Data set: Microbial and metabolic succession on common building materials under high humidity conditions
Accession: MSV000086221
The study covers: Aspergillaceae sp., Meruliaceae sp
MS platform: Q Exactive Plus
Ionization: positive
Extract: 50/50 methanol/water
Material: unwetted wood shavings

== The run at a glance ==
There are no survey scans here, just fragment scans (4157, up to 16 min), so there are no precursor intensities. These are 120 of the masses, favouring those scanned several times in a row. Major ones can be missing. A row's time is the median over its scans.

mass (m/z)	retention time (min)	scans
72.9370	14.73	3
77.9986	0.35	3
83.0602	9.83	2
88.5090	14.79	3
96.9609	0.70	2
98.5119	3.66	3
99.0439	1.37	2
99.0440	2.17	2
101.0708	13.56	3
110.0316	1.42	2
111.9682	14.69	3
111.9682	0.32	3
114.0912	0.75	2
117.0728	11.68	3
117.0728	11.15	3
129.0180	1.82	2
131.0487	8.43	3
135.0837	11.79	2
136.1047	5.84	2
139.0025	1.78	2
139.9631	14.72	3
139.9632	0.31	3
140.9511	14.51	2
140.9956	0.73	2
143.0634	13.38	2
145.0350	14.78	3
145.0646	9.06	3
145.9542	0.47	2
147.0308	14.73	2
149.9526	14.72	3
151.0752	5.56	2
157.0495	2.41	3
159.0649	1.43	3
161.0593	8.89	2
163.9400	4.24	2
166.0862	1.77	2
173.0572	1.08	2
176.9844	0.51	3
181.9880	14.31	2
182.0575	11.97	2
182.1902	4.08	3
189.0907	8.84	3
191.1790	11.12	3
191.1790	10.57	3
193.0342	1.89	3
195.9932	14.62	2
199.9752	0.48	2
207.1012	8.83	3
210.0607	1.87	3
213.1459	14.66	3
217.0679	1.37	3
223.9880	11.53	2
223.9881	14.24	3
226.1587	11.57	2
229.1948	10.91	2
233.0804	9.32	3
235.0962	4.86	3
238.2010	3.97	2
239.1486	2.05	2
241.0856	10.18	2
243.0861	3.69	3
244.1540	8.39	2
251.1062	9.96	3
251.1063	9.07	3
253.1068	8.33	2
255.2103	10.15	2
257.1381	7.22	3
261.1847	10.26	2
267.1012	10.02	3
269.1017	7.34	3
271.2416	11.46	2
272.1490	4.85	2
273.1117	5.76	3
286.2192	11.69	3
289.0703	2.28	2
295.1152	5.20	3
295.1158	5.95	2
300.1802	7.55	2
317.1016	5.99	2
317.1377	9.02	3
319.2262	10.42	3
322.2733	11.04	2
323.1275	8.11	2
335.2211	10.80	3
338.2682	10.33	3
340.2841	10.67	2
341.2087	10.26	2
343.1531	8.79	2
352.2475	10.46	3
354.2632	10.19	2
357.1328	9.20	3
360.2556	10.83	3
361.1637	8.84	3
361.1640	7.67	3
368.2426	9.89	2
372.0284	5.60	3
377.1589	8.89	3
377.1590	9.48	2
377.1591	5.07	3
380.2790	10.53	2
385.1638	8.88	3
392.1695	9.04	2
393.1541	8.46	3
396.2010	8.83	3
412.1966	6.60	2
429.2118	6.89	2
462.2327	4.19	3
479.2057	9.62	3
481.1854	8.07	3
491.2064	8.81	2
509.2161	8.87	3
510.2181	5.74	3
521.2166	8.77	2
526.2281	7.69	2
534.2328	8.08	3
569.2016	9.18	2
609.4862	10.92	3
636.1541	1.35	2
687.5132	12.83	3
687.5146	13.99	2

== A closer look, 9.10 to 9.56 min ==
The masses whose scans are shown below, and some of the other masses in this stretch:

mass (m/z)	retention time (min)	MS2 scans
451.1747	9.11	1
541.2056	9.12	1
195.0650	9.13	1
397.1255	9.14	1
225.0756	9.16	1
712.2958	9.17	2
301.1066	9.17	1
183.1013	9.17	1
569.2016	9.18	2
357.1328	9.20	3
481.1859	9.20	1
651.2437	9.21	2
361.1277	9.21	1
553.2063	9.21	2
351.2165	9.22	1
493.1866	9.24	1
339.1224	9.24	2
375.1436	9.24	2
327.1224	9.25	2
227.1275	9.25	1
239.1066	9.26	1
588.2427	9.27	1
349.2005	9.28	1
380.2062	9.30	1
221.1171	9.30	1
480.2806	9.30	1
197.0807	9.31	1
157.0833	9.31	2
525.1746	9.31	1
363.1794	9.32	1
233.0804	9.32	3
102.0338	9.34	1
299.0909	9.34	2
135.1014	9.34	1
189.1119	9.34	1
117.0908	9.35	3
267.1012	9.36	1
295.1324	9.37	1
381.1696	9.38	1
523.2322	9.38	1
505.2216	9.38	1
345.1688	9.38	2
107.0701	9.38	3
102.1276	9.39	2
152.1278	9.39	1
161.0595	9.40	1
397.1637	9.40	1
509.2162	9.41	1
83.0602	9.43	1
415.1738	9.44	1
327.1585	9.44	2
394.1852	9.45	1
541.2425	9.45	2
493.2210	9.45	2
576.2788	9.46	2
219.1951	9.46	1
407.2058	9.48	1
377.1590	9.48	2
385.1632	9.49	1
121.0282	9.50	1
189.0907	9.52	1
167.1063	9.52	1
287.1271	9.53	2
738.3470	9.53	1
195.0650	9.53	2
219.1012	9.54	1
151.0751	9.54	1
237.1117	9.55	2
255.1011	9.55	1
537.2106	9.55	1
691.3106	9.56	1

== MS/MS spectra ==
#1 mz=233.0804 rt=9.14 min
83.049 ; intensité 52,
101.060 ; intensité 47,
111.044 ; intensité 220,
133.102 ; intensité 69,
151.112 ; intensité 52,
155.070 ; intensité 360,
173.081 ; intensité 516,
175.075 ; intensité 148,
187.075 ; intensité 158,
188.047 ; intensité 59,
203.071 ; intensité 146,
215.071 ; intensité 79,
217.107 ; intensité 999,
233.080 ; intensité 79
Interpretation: Best ion formula, uncertain: C13H13O4+.

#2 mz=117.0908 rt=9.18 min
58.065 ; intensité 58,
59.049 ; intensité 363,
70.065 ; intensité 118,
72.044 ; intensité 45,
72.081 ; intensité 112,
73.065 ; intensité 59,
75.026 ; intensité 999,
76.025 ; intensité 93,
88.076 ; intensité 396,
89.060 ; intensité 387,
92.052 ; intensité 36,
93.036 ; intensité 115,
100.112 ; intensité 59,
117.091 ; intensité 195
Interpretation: Neutral losses: C2H4 to 89.060. By mass alone: 89.060 C4H9O2+, 88.076 C4H10NO+, 73.065 C4H9O+, 72.081 C4H10N+, 70.065 C4H8N+, 59.049 C3H7O+, 58.065 C3H8N+. No confident formula. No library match.

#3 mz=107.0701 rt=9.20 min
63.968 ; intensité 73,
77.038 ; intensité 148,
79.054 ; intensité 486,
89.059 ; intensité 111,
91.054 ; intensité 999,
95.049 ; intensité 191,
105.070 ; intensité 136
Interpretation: Ion formula C4H11O3+; adduct and structure open.

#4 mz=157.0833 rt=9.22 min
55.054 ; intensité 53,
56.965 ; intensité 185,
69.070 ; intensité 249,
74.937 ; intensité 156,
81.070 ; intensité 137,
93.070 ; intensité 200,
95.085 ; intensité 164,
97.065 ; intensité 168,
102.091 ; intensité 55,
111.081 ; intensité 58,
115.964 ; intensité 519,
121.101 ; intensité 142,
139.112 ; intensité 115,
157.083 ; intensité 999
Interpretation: Ion formula C6H14NaO3+; adduct and structure open. This ion alone may not settle the call.

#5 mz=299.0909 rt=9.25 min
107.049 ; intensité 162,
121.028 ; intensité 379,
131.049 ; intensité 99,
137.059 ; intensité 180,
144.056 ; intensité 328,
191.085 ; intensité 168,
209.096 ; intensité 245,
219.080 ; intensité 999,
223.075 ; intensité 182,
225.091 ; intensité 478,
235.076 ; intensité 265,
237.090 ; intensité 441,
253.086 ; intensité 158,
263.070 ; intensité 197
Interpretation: Ion formula C17H15O5+; adduct and structure open. (p = 1.00).
Annotated peaks: 263.070 C17H11O3+ loss of 2 H2O; 253.086 C16H13O3+ loss of CH2O2; 237.090 C16H13O2+ loss of CH2O3; 235.076 C16H11O2+ loss of CH2O2 + H2O; 225.091 C15H13O2+ loss of C2H2O3; 223.075 C15H11O2+ loss of C2H4O3; 219.080 C16H11O+ loss of CH4O4; 209.096 C15H13O+ loss of C2H2O4; 191.085 C15H11+; 144.056 C10H8O+•; 137.059 C8H9O2+; 131.049 C9H7O+; 121.028 C7H5O2+; 107.049 C7H7O+

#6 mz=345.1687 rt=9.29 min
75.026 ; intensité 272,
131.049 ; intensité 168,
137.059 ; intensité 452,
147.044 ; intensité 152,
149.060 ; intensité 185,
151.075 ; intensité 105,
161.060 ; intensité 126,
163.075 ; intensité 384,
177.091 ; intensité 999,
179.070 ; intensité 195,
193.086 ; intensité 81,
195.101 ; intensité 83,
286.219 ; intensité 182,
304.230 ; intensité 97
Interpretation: C20H25O5+; most likely C20H24O5 as [M+H]+. No structure assigned. (p = 0.84).
Annotated peaks: 195.101 C11H15O3+; 193.086 C11H13O3+; 179.070 C10H11O3+; 177.091 C11H13O2+; 163.075 C10H11O2+; 161.060 C10H9O2+; 151.075 C9H11O2+; 149.060 C9H9O2+; 147.044 C9H7O2+; 137.059 C8H9O2+; 131.049 C9H7O+

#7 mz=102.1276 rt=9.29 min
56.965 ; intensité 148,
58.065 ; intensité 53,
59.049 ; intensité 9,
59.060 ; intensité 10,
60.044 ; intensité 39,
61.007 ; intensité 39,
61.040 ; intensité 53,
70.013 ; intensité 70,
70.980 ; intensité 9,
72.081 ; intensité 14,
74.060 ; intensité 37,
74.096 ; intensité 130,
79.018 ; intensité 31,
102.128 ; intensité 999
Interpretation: Ion formula C6H16N+; adduct and structure open.

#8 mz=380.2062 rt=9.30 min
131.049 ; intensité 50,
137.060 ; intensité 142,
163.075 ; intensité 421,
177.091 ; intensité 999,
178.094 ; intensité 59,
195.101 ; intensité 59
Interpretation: Ion formula C20H30NO6+; adduct and structure open. (p = 1.00).
Annotated peaks: 195.101 C11H15O3+; 177.091 C11H13O2+; 163.075 C10H11O2+; 137.060 C8H9O2+; 131.049 C9H7O+

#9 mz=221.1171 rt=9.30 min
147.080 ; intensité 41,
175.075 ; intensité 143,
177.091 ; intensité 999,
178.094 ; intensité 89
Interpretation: Ion formula C13H17O3+; adduct and structure open. (p = 0.99).
Annotated peaks: 177.091 C11H13O2+ loss of C2H4O; 175.075 C11H11O2+ loss of C2H6O; 147.080 C10H11O+ loss of C3H6O2

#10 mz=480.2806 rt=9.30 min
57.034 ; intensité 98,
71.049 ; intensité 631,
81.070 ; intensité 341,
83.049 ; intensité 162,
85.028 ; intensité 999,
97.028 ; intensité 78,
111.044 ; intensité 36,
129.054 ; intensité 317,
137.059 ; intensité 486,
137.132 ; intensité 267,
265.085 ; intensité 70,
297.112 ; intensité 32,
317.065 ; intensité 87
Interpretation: C22H42NO10+; most likely C22H38O10 as [M+NH4]+. No structure assigned. (p = 0.95).
Annotated peaks: 137.132 C10H17+; 137.059 C8H9O2+; 129.054 C6H9O3+; 97.028 C5H5O2+; 85.028 C4H5O2+; 83.049 C5H7O+; 81.070 C6H9+; 71.049 C4H7O+; 57.034 C3H5O+

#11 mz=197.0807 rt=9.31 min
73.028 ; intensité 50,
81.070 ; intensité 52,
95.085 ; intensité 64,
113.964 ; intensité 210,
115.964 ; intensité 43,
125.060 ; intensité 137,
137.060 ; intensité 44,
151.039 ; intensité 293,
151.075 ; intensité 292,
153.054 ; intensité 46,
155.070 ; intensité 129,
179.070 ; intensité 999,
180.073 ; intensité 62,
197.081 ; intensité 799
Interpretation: Level 3: C10H12O4 | [M+H]+ | Xanthoxylin or isomer | COc1cc(O)c(C(C)=O)c(OC)c1.
Annotated peaks: 197.081 C10H13O4+ precursor; 179.070 C10H11O3+ loss of H2O; 155.070 C8H11O3+ loss of C2H2O; 151.075 C9H11O2+ loss of CH2O2; 137.060 C8H9O2+ loss of C2H4O2

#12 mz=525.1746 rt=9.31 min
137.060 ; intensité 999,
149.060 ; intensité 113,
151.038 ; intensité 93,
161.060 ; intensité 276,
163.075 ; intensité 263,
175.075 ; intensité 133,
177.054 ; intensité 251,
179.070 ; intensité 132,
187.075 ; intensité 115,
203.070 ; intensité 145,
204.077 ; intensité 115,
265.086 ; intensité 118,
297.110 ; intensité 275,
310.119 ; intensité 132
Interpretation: Best ion formula, uncertain: C28H29O10+. This ion alone may not settle the call. (p = 0.64).
Annotated peaks: 310.119 C19H18O4+•; 265.086 C17H13O3+; 203.070 C12H11O3+; 187.075 C12H11O2+; 179.070 C10H11O3+; 177.054 C10H9O3+; 175.075 C11H11O2+; 163.075 C10H11O2+; 161.060 C10H9O2+; 151.038 C8H7O3+; 149.060 C9H9O2+; 137.060 C8H9O2+

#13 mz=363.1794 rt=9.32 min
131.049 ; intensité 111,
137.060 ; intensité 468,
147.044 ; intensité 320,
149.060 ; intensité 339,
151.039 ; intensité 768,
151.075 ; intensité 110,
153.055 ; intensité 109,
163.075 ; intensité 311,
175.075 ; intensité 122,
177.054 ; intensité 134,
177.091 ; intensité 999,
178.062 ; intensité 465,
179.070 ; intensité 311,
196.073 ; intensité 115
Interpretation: C20H27O6+; most likely C20H26O6 as [M+H]+. No structure assigned. (p = 0.92).
Annotated peaks: 196.073 C10H12O4+•; 179.070 C10H11O3+; 178.062 C10H10O3+•; 177.091 C11H13O2+; 177.054 C10H9O3+; 175.075 C11H11O2+; 163.075 C10H11O2+; 153.055 C8H9O3+; 151.075 C9H11O2+; 151.039 C8H7O3+; 149.060 C9H9O2+; 147.044 C9H7O2+; 137.060 C8H9O2+; 131.049 C9H7O+

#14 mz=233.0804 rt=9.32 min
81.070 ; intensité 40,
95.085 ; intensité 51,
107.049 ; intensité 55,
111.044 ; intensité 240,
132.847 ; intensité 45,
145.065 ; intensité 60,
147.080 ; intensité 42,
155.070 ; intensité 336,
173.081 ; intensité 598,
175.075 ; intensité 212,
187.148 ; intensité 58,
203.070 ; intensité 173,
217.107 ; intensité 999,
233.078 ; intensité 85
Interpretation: Best ion formula, uncertain: C13H13O4+.

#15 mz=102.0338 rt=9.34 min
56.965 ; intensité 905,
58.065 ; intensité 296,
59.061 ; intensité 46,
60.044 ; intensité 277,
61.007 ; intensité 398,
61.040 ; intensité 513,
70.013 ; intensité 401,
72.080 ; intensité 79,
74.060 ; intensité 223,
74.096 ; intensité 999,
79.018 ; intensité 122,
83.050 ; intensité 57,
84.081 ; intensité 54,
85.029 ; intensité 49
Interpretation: No confident formula. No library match.

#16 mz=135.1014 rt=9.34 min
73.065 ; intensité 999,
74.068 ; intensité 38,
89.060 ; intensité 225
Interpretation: Ion formula C6H15O3+; adduct and structure open. (p = 1.00). Class: Organooxygen compounds.
Annotated peaks: 89.060 C4H9O2+ loss of C2H6O; 73.065 C4H9O+ loss of C2H6O2

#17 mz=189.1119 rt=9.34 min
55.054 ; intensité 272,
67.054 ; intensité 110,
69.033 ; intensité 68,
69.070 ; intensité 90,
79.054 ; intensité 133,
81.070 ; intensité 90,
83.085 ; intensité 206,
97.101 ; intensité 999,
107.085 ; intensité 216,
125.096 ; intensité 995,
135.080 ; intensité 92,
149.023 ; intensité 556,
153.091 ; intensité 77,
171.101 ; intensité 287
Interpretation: Neutral formula C9H16O4 ([M+H]+); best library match Azelaic acid, SMILES C(CCCCCC(=O)O)CC(=O)O. Lipid shorthand: FA 9:1;O2. No standard was run, so an isomer is possible.
Annotated peaks: 171.101 C9H15O3+ loss of H2O; 153.091 C9H13O2+ loss of 2 H2O; 135.080 C9H11O+ loss of 3 H2O; 125.096 C8H13O+ loss of CH2O2 + H2O; 107.085 C8H11+; 97.101 C7H13+ loss of C2H4O4; 83.085 C6H11+; 81.070 C6H9+; 79.054 C6H7+; 69.070 C5H9+; 69.033 C4H5O+; 67.054 C5H7+; 55.054 C4H7+

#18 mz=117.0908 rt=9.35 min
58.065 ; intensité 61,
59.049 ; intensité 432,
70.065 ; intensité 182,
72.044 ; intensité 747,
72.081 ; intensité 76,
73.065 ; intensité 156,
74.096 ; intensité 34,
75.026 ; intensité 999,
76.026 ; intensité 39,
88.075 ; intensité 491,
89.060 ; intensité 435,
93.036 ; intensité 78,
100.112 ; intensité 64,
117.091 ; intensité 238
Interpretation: Neutral losses: C2H4 to 89.060. By mass alone: 89.060 C4H9O2+, 88.075 C4H10NO+, 73.065 C4H9O+, 72.081 C4H10N+, 72.044 C3H6NO+, 70.065 C4H8N+, 59.049 C3H7O+, 58.065 C3H8N+. No confident formula. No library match.

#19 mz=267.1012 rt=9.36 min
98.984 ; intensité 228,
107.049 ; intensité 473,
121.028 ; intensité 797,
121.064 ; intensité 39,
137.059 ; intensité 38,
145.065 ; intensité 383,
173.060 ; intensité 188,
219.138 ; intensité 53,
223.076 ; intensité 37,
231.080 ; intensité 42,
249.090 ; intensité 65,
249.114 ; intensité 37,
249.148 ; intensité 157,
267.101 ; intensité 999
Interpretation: Ion formula C17H15O3+; adduct and structure open. (p = 1.00).
Annotated peaks: 267.101 C17H15O3+ precursor; 249.090 C17H13O2+ loss of H2O; 231.080 C17H11O+ loss of 2 H2O; 223.076 C15H11O2+ loss of C2H4O; 173.060 C11H9O2+ loss of C6H6O; 145.065 C10H9O+; 137.059 C8H9O2+; 121.064 C8H9O+; 121.028 C7H5O2+; 107.049 C7H7O+

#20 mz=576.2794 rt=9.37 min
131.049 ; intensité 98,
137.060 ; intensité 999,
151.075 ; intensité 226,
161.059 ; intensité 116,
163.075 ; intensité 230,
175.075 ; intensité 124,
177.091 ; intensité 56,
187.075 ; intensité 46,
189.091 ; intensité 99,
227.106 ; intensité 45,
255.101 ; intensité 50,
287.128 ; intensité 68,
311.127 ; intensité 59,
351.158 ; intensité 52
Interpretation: [M+NH4]+ of C30H38O10; a weak lead is COc1cc(CC(CO)C(CO)Cc2ccc(OC(CO)C(O)c3ccc(O)c(OC)c3)c(OC)c2)ccc1O or something close to it. (p = 0.52).
Annotated peaks: 351.158 C22H23O4+; 311.127 C19H19O4+; 287.128 C17H19O4+; 255.101 C16H15O3+; 227.106 C15H15O2+; 189.091 C12H13O2+; 187.075 C12H11O2+; 177.091 C11H13O2+; 175.075 C11H11O2+; 163.075 C10H11O2+; 161.059 C10H9O2+; 151.075 C9H11O2+; 137.060 C8H9O2+; 131.049 C9H7O+
Chance of each structure for C30H38O10 [M+NH4]+: COc1cc(CC(CO)C(CO)Cc2ccc(OC(CO)C(O)c3ccc(O)c(OC)c3)c(OC)c2)ccc1O (0.33); other (0.67)

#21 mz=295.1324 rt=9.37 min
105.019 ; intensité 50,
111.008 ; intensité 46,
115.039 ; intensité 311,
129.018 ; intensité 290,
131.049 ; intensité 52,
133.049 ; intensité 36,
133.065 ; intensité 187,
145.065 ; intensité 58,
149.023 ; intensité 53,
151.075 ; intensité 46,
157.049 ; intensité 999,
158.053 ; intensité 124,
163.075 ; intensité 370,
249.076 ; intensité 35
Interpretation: Ion formula C19H19O3+; adduct and structure open. A better scan would help confirm this. Much of the strong signal is not assigned to this ion.

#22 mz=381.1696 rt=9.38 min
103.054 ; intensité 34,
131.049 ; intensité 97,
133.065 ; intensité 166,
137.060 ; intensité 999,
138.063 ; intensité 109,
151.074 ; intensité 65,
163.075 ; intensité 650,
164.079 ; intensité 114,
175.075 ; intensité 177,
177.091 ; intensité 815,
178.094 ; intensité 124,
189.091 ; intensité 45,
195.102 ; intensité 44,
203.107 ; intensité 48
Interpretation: C23H25O5+; most likely C23H24O5 as [M+H]+. No structure assigned. (p = 0.84).
Annotated peaks: 203.107 C13H15O2+; 195.102 C11H15O3+; 189.091 C12H13O2+; 177.091 C11H13O2+; 175.075 C11H11O2+; 163.075 C10H11O2+; 151.074 C9H11O2+; 137.060 C8H9O2+; 133.065 C9H9O+; 131.049 C9H7O+

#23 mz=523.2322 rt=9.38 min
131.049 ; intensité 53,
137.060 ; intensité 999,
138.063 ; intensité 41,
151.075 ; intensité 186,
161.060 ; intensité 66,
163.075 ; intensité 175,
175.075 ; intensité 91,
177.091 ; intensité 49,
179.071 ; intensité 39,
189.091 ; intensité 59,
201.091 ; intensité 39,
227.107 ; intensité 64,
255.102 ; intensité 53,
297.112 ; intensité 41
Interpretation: Comes out with scan 20, and the two masses fit one molecule, C30H38O10, as [M+NH4]+ there and [M+H-2H2O]+ here. That would make the ion C30H35O8+.
Annotated peaks: 297.112 C18H17O4+; 255.102 C16H15O3+; 227.107 C15H15O2+; 189.091 C12H13O2+; 177.091 C11H13O2+; 175.075 C11H11O2+; 163.075 C10H11O2+; 161.060 C10H9O2+; 151.075 C9H11O2+; 137.060 C8H9O2+; 131.049 C9H7O+

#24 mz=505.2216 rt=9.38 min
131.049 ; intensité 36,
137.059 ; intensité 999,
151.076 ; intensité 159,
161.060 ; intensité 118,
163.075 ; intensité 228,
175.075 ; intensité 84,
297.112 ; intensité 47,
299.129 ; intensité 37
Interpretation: Ion formula C30H33O7+; adduct and structure open. (p = 0.95).
Annotated peaks: 297.112 C18H17O4+; 175.075 C11H11O2+; 163.075 C10H11O2+; 161.060 C10H9O2+; 151.076 C9H11O2+; 137.059 C8H9O2+

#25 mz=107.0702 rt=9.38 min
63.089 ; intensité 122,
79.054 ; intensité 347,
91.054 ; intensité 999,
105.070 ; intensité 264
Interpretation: C4H11O3+; most likely C4H10O3 as [M+H]+. No structure assigned.

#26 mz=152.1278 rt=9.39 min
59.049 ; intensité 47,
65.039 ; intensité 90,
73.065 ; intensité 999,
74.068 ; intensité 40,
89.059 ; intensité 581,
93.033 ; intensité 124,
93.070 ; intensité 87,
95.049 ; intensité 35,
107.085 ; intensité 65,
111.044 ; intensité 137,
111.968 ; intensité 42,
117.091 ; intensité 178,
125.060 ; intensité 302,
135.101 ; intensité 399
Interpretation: [M+NH4]+ of C6H14O3; best candidate, uncertain: 2-(2-Ethoxyethoxy)ethanol, CCOCCOCCO. (p = 0.54).
Annotated peaks: 135.101 C6H15O3+ loss of NH3; 117.091 C6H13O2+ loss of H2O + NH3; 89.059 C4H9O2+; 73.065 C4H9O+; 65.039 C5H5+; 59.049 C3H7O+
Chance of each structure for C6H14O3 [M+NH4]+: 2-(2-Ethoxyethoxy)ethanol, CCOCCOCCO (0.54); other (0.46)

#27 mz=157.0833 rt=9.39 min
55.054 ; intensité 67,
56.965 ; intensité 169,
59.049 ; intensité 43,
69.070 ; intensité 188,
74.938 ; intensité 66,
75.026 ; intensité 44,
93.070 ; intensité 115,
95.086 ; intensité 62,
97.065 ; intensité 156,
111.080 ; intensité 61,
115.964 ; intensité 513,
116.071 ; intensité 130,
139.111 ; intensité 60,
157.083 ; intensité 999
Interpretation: Ion formula C6H14NaO3+; adduct and structure open. This ion alone may not settle the call.

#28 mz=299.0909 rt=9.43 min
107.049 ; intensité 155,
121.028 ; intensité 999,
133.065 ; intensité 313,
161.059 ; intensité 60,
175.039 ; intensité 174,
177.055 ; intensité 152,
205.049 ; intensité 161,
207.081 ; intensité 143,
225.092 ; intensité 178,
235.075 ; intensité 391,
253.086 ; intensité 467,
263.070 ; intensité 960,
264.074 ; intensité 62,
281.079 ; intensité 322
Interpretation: Ion formula C17H15O5+; adduct and structure open. (p = 1.00).
Annotated peaks: 263.070 C17H11O3+ loss of 2 H2O; 253.086 C16H13O3+ loss of CH2O2; 235.075 C16H11O2+ loss of CH2O2 + H2O; 225.092 C15H13O2+ loss of C2H2O3; 207.081 C15H11O+ loss of C2H4O4; 205.049 C11H9O4+ loss of C6H6O; 177.055 C10H9O3+; 175.039 C10H7O3+; 161.059 C10H9O2+; 133.065 C9H9O+; 121.028 C7H5O2+; 107.049 C7H7O+

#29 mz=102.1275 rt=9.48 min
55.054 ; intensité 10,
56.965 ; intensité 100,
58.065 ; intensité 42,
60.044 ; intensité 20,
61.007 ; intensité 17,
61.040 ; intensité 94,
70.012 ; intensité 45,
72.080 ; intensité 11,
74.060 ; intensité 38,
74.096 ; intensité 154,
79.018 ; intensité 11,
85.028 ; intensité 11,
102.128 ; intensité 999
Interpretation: [M+H]+ of C6H15N; best candidate, uncertain: Triethylamine, CCN(CC)CC.

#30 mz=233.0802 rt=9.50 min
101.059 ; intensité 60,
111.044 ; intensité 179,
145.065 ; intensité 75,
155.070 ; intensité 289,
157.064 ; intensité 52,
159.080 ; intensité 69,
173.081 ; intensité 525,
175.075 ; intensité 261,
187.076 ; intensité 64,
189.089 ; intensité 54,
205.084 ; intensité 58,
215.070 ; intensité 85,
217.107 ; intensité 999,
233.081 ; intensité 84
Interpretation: Best ion formula, uncertain: C13H13O4+.

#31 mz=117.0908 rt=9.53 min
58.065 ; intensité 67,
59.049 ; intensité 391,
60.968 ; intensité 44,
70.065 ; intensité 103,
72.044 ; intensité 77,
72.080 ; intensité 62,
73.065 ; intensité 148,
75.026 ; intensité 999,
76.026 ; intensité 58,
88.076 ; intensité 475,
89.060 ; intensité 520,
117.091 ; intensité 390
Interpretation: Neutral losses: C2H4 to 89.060. By mass alone: 89.060 C4H9O2+, 88.076 C4H10NO+, 73.065 C4H9O+, 72.080 C4H10N+, 72.044 C3H6NO+, 70.065 C4H8N+, 59.049 C3H7O+, 58.065 C3H8N+. No confident formula. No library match.

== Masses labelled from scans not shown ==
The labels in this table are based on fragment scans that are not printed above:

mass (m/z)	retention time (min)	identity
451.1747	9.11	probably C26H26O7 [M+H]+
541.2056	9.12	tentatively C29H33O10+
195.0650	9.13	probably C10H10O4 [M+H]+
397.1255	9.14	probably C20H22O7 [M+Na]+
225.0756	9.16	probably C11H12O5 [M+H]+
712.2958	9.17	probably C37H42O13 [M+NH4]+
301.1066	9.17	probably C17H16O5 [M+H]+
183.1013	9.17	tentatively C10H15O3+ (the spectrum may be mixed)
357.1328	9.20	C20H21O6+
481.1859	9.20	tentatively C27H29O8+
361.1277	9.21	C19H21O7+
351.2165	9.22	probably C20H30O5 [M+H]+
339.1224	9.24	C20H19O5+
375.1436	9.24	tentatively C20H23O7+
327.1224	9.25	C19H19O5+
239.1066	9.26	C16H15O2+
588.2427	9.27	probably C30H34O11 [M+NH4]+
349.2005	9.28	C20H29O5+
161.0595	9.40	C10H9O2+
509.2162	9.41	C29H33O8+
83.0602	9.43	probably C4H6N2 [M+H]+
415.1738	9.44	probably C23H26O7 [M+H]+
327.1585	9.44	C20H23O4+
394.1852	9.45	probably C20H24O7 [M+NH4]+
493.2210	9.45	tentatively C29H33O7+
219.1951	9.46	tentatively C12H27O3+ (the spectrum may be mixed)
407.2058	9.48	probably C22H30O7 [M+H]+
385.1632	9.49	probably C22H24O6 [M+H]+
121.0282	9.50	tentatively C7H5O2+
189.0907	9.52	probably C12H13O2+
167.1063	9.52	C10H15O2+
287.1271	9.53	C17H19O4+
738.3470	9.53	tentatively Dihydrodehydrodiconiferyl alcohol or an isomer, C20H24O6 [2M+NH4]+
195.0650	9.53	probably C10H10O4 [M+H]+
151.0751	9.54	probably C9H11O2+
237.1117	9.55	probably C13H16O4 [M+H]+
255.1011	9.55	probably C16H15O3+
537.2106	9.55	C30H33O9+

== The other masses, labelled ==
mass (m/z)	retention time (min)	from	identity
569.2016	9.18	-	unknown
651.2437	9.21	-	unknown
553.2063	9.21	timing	probably [M+H-H2O]+ of the molecule that gives 588.2427 (C30H34O11)
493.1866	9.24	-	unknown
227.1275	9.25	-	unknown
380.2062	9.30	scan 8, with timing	probably [M+NH4]+ of the molecule that gives 363.1794 (C20H26O6)
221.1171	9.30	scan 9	C13H17O3+
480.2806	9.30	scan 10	probably C22H38O10 [M+NH4]+
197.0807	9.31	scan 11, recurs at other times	tentatively Xanthoxylin or an isomer, C10H12O4 [M+H]+ (perhaps background, or a peak's tail)
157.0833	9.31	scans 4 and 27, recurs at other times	probably C6H14NaO3+ (perhaps background, or a peak's tail)
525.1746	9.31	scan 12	tentatively C28H29O10+
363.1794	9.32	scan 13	probably C20H26O6 [M+H]+
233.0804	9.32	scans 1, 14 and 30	tentatively C13H13O4+
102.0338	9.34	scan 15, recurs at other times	unknown (perhaps background, or a peak's tail)
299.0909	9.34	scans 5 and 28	C17H15O5+
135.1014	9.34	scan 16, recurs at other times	C6H15O3+ (perhaps background, or a peak's tail)
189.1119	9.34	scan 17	putatively Azelaic acid, C9H16O4 [M+H]+
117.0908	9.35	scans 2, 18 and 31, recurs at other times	unknown (perhaps background, or a peak's tail)
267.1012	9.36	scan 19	C17H15O3+
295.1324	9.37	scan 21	probably C19H19O3+ (the spectrum may be mixed)
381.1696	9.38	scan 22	probably C23H24O5 [M+H]+
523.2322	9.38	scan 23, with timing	probably [M+H-2H2O]+ of the molecule that gives 576.2788 (C30H38O10)
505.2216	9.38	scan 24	C30H33O7+
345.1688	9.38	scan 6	probably C20H24O5 [M+H]+
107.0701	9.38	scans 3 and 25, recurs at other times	probably C4H10O3 [M+H]+ (perhaps background, or a peak's tail)
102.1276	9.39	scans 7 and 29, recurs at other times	tentatively Triethylamine, C6H15N [M+H]+, usually a lab contaminant (perhaps background, or a peak's tail)
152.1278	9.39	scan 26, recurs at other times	tentatively 2-(2-Ethoxyethoxy)ethanol, C6H14O3 [M+NH4]+, usually a lab contaminant (perhaps background, or a peak's tail)
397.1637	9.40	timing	probably [M+H-H2O]+ of the molecule that gives 415.1738 (C23H26O7)
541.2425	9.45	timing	probably [M+H-H2O]+ of the molecule that gives 576.2788 (C30H38O10)
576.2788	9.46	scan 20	tentatively COc1cc(CC(CO)C(CO)Cc2ccc(OC(CO)C(O)c3ccc(O)c(OC)c3)c(OC)c2)ccc1O or an isomer, C30H38O10 [M+NH4]+
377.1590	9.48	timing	probably [M+H]+ of the molecule that gives 394.1852 (C20H24O7)
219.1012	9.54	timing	probably [M+H-H2O]+ of the molecule that gives 237.1117 (C13H16O4)
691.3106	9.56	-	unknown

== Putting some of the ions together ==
- At 9.27 min, 2 masses probably come from one molecule, C30H34O11: 588.2427 [M+NH4]+ and 553.2063 [M+H-H2O]+.
- At 9.32 min, 2 masses probably come from one molecule, C20H26O6: 363.1794 [M+H]+ and 380.2062 [M+NH4]+.
- At 9.44 min, 2 masses probably come from one molecule, C23H26O7: 415.1738 [M+H]+ and 397.1637 [M+H-H2O]+.
- At 9.45 min, 2 masses probably come from one molecule, C20H24O7: 394.1852 [M+NH4]+ and 377.1590 [M+H]+.
- At 9.46 min, 3 masses probably come from one molecule, tentatively COc1cc(CC(CO)C(CO)Cc2ccc(OC(CO)C(O)c3ccc(O)c(OC)c3)c(OC)c2)ccc1O or an isomer (C30H38O10): 576.2788 [M+NH4]+, 541.2425 [M+H-H2O]+ and 523.2322 [M+H-2H2O]+.
- At 9.55 min, 2 masses probably come from one molecule, C13H16O4: 237.1117 [M+H]+ and 219.1012 [M+H-H2O]+.